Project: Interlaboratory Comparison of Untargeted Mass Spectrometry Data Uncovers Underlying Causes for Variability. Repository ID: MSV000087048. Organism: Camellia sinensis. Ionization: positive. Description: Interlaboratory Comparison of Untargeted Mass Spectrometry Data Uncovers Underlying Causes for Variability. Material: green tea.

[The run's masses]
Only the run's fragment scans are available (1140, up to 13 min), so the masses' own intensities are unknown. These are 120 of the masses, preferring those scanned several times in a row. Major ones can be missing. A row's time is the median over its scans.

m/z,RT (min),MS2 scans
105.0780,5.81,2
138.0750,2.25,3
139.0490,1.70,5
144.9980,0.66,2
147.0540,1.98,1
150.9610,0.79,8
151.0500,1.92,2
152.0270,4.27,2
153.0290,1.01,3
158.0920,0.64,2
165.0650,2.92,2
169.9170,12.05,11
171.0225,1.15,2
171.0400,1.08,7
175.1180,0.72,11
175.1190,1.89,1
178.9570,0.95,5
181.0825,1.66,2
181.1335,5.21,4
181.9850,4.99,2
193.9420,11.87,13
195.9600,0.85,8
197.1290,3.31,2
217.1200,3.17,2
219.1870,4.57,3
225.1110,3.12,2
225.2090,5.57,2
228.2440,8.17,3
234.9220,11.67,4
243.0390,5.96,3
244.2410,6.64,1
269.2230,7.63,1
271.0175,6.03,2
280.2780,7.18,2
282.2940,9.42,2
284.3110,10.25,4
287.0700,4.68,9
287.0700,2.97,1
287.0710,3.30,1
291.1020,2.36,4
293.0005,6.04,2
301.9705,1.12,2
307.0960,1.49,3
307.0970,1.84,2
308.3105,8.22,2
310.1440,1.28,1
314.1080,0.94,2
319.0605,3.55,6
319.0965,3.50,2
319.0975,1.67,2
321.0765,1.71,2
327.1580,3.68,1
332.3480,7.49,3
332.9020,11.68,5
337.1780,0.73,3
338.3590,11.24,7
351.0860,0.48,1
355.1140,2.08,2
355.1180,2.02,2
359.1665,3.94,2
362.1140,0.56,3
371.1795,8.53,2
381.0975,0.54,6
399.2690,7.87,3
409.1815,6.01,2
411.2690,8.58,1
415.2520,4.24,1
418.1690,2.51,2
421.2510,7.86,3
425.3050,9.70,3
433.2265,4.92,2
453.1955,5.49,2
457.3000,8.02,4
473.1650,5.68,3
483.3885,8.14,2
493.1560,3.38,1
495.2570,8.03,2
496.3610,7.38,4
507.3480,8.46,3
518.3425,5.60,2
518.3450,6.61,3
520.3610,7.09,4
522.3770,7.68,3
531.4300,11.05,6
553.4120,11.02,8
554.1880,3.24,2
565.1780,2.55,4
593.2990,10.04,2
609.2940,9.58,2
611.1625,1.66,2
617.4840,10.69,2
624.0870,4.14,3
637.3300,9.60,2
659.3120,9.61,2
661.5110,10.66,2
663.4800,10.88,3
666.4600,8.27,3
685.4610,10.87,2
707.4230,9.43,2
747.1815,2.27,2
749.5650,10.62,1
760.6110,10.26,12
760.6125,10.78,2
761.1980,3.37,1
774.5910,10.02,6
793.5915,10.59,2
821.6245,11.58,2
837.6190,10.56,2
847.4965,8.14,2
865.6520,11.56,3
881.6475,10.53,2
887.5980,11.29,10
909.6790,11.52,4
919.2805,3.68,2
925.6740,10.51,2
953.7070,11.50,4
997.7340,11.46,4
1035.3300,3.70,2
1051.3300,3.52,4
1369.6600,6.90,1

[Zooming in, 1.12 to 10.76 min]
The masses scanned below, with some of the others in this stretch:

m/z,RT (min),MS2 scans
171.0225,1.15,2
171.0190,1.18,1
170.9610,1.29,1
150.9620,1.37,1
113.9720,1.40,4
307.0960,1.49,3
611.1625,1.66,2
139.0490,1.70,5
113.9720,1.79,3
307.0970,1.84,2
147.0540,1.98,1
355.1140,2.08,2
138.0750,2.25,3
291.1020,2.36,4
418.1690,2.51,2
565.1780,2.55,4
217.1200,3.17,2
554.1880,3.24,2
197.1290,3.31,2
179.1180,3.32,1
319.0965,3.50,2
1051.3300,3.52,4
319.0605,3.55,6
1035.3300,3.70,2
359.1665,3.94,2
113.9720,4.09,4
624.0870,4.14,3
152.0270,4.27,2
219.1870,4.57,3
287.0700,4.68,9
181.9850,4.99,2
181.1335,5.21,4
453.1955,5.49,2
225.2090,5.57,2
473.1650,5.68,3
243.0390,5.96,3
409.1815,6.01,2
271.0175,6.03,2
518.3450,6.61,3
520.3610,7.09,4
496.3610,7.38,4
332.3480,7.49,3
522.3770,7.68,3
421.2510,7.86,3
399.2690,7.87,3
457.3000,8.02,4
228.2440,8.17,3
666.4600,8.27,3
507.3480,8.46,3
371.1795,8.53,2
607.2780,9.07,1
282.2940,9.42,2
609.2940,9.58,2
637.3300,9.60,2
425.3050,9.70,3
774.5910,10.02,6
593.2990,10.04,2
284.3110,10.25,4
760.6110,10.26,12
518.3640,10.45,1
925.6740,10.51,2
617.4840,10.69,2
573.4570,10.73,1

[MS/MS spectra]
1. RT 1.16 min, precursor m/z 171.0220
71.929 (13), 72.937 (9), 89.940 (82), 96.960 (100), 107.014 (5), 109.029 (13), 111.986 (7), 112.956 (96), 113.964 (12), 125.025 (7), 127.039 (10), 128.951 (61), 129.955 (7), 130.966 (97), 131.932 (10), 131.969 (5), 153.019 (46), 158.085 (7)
Likely inorganic or metal-containing ion. Confidence 0.80.

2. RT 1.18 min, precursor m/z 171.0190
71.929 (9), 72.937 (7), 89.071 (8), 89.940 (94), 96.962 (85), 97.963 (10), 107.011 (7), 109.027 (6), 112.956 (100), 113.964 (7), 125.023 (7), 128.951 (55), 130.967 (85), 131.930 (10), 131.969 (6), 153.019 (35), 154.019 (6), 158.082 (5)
Likely inorganic or metal-containing ion. Confidence 0.80.

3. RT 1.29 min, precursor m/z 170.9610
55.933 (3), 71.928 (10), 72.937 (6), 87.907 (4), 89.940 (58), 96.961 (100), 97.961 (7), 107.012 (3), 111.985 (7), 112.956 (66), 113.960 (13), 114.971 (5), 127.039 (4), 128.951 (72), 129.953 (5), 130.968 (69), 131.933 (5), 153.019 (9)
Likely inorganic or metal-containing ion. Confidence 0.80.

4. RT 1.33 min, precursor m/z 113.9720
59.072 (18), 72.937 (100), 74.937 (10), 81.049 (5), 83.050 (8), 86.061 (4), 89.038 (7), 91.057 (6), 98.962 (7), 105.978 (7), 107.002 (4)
Likely inorganic or metal-containing ion. Confidence 0.80.

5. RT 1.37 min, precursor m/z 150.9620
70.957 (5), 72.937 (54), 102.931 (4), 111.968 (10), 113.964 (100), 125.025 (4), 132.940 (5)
Likely inorganic or metal-containing ion. Confidence 0.80.

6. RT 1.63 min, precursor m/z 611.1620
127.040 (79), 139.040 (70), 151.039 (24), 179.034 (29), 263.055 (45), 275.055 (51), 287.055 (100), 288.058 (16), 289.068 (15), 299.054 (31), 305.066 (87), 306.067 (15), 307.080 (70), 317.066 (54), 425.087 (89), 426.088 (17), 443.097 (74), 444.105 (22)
Best ion formula, uncertain: C27H31O16+. A better scan would help confirm this. Confidence 0.88.
Assigned peaks:
127.040 = C6H7O3+
139.040 = C7H7O3+
151.039 = C8H7O3+
179.034 = C9H7O4+
263.055 = C13H11O6+
275.055 = C14H11O6+
287.055 = C15H11O6+
289.068 = C15H13O6+
299.054 = C16H11O6+
305.066 = C15H13O7+
307.080 = C15H15O7+
317.066 = C16H13O7+
443.097 = C22H19O10+

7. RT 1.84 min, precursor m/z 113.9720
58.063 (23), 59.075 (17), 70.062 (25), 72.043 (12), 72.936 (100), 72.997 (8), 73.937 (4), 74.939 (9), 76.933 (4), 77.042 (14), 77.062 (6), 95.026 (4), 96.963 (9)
Likely inorganic or metal-containing ion. A better scan would help confirm this. Confidence 0.78.

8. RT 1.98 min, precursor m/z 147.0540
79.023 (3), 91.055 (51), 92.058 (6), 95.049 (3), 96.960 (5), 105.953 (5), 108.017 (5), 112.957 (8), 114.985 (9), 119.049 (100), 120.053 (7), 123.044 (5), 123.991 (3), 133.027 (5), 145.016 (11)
Best ion formula, uncertain: C8H7N2O+. A better scan would help confirm this.

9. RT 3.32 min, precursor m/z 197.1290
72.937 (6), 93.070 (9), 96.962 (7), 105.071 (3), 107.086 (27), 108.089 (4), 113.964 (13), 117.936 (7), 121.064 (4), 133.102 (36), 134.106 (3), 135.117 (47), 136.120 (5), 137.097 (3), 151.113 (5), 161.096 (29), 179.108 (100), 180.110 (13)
Best ion formula, uncertain: C10H17N2O2+.

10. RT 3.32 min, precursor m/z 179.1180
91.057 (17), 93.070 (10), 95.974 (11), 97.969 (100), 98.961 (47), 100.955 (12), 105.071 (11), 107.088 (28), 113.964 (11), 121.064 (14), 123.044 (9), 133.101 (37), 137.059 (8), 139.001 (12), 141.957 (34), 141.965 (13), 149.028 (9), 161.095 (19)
Best ion formula, uncertain: C10H15N2O+.

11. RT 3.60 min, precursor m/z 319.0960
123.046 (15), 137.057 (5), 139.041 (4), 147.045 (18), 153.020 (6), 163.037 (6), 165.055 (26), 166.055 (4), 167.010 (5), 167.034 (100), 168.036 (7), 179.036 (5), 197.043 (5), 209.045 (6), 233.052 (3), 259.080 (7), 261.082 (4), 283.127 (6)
Best ion formula, uncertain: C20H15O4+. A better scan would help confirm this. Confidence 0.81.
Assigned peaks:
147.045 = C9H7O2+
163.037 = C9H7O3+
165.055 = C9H9O3+
167.034 = C8H7O4+

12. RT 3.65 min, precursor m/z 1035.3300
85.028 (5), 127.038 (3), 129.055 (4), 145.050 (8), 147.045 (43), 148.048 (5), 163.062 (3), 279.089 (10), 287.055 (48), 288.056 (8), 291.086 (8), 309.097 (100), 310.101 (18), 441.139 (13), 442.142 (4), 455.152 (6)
Best ion formula, uncertain: C48H59O25+. Confidence 0.65.
Assigned peaks:
85.028 = C4H5O2+
145.050 = C6H9O4+
147.045 = C9H7O2+
287.055 = C15H11O6+
291.086 = C15H15O6+
309.097 = C15H17O7+
441.139 = C20H25O11+

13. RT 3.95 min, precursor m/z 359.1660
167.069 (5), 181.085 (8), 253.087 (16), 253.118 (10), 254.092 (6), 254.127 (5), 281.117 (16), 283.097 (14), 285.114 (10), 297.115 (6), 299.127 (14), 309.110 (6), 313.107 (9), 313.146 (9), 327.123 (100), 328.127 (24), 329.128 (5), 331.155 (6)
Likely metal adduct ion. Confidence 0.54.

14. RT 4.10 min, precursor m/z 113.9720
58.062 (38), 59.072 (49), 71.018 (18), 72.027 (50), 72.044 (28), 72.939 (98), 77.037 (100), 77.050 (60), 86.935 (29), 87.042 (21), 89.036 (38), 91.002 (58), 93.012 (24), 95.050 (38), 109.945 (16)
Likely inorganic or metal-containing ion. A better scan would help confirm this. Confidence 0.78.

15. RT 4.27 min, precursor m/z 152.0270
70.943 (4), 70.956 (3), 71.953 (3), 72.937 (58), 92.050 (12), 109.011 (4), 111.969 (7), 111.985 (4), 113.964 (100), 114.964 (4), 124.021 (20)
Likely inorganic or metal-containing ion. Confidence 0.80.

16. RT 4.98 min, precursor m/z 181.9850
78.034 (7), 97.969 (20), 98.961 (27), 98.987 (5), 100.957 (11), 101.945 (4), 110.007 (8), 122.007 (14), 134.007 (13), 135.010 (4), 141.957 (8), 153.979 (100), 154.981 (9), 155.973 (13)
Likely inorganic or metal-containing ion. Confidence 0.80.

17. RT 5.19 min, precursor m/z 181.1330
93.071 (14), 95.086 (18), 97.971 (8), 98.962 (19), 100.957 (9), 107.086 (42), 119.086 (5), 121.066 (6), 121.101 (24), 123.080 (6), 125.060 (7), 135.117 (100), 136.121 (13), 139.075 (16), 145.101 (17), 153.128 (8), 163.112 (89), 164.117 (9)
Best ion formula, uncertain: C10H17N2O+. Another ion of the same compound would help confirm this.

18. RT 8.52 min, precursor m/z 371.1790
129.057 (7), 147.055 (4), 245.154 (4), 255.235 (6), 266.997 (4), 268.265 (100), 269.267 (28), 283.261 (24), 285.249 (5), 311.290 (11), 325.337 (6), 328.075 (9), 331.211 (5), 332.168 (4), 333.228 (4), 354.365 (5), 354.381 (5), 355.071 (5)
Likely siloxane background ion. A better scan would help confirm this. Confidence 0.93.

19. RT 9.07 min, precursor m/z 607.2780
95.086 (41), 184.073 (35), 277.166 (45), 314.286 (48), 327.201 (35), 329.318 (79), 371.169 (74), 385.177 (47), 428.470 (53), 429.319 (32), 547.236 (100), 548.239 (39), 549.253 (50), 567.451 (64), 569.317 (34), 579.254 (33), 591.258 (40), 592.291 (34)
Likely siloxane background ion. A better scan would help confirm this. Confidence 0.93.

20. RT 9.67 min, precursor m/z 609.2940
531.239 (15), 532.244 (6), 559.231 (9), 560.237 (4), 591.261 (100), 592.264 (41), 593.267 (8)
Likely siloxane background ion. A better scan would help confirm this. Confidence 0.86.

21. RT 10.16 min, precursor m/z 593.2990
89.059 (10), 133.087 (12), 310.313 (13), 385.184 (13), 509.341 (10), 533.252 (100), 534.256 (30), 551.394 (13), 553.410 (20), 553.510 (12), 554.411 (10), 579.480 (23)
Likely siloxane background ion. A better scan would help confirm this. Confidence 0.93.

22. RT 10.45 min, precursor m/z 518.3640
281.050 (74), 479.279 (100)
Likely siloxane background ion. Confidence 0.95.

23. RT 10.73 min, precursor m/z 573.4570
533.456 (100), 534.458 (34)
Likely siloxane background ion. A better scan would help confirm this. Confidence 0.93.

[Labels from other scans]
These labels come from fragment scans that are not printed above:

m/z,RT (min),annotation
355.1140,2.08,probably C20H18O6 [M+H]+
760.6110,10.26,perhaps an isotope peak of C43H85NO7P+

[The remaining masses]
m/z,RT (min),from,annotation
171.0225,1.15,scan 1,probably an inorganic or metal-containing ion
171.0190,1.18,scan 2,probably an inorganic or metal-containing ion
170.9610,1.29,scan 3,probably an inorganic or metal-containing ion
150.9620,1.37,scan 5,probably an inorganic or metal-containing ion
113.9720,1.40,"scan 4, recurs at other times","probably an inorganic or metal-containing ion (perhaps background, or a peak's tail)"
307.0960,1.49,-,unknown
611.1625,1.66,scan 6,tentatively C27H31O16+
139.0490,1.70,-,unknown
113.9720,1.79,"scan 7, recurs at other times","probably an inorganic or metal-containing ion (perhaps background, or a peak's tail)"
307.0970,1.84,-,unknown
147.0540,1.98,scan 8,tentatively C8H7N2O+
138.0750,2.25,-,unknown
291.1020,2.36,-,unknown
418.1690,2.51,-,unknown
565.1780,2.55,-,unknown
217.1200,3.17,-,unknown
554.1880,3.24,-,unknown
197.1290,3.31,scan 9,tentatively C10H17N2O2+
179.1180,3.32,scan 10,tentatively C10H15N2O+
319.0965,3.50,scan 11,tentatively C20H15O4+
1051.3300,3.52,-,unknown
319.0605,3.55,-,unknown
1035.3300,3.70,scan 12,tentatively C48H59O25+
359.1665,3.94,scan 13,probably a metal adduct ion
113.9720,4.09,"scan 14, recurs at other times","probably an inorganic or metal-containing ion (perhaps background, or a peak's tail)"
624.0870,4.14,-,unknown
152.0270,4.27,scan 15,probably an inorganic or metal-containing ion
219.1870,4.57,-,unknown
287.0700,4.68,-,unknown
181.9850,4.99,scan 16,probably an inorganic or metal-containing ion
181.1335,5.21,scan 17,tentatively C10H17N2O+
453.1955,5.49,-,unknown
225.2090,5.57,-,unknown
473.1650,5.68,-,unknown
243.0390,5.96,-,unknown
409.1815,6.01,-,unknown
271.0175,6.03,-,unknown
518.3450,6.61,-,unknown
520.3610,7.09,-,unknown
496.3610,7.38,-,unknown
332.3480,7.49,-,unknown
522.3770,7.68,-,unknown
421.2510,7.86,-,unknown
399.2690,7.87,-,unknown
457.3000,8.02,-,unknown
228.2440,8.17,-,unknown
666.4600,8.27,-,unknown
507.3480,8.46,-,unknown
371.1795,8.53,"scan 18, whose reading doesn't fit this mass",unknown
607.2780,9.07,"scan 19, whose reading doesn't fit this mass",unknown
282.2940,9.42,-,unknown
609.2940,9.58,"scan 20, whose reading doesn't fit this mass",unknown
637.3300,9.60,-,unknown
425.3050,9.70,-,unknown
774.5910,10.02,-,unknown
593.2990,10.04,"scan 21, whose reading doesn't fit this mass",unknown
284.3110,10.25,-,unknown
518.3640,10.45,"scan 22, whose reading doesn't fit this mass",unknown
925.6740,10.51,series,"likely an ethoxylated polymer, in a series 44.026 Da apart in neutral mass"
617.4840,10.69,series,"likely an ethoxylated polymer, in a series 44.026 Da apart in neutral mass"
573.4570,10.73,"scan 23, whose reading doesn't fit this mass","likely an ethoxylated polymer, in a series 44.026 Da apart in neutral mass"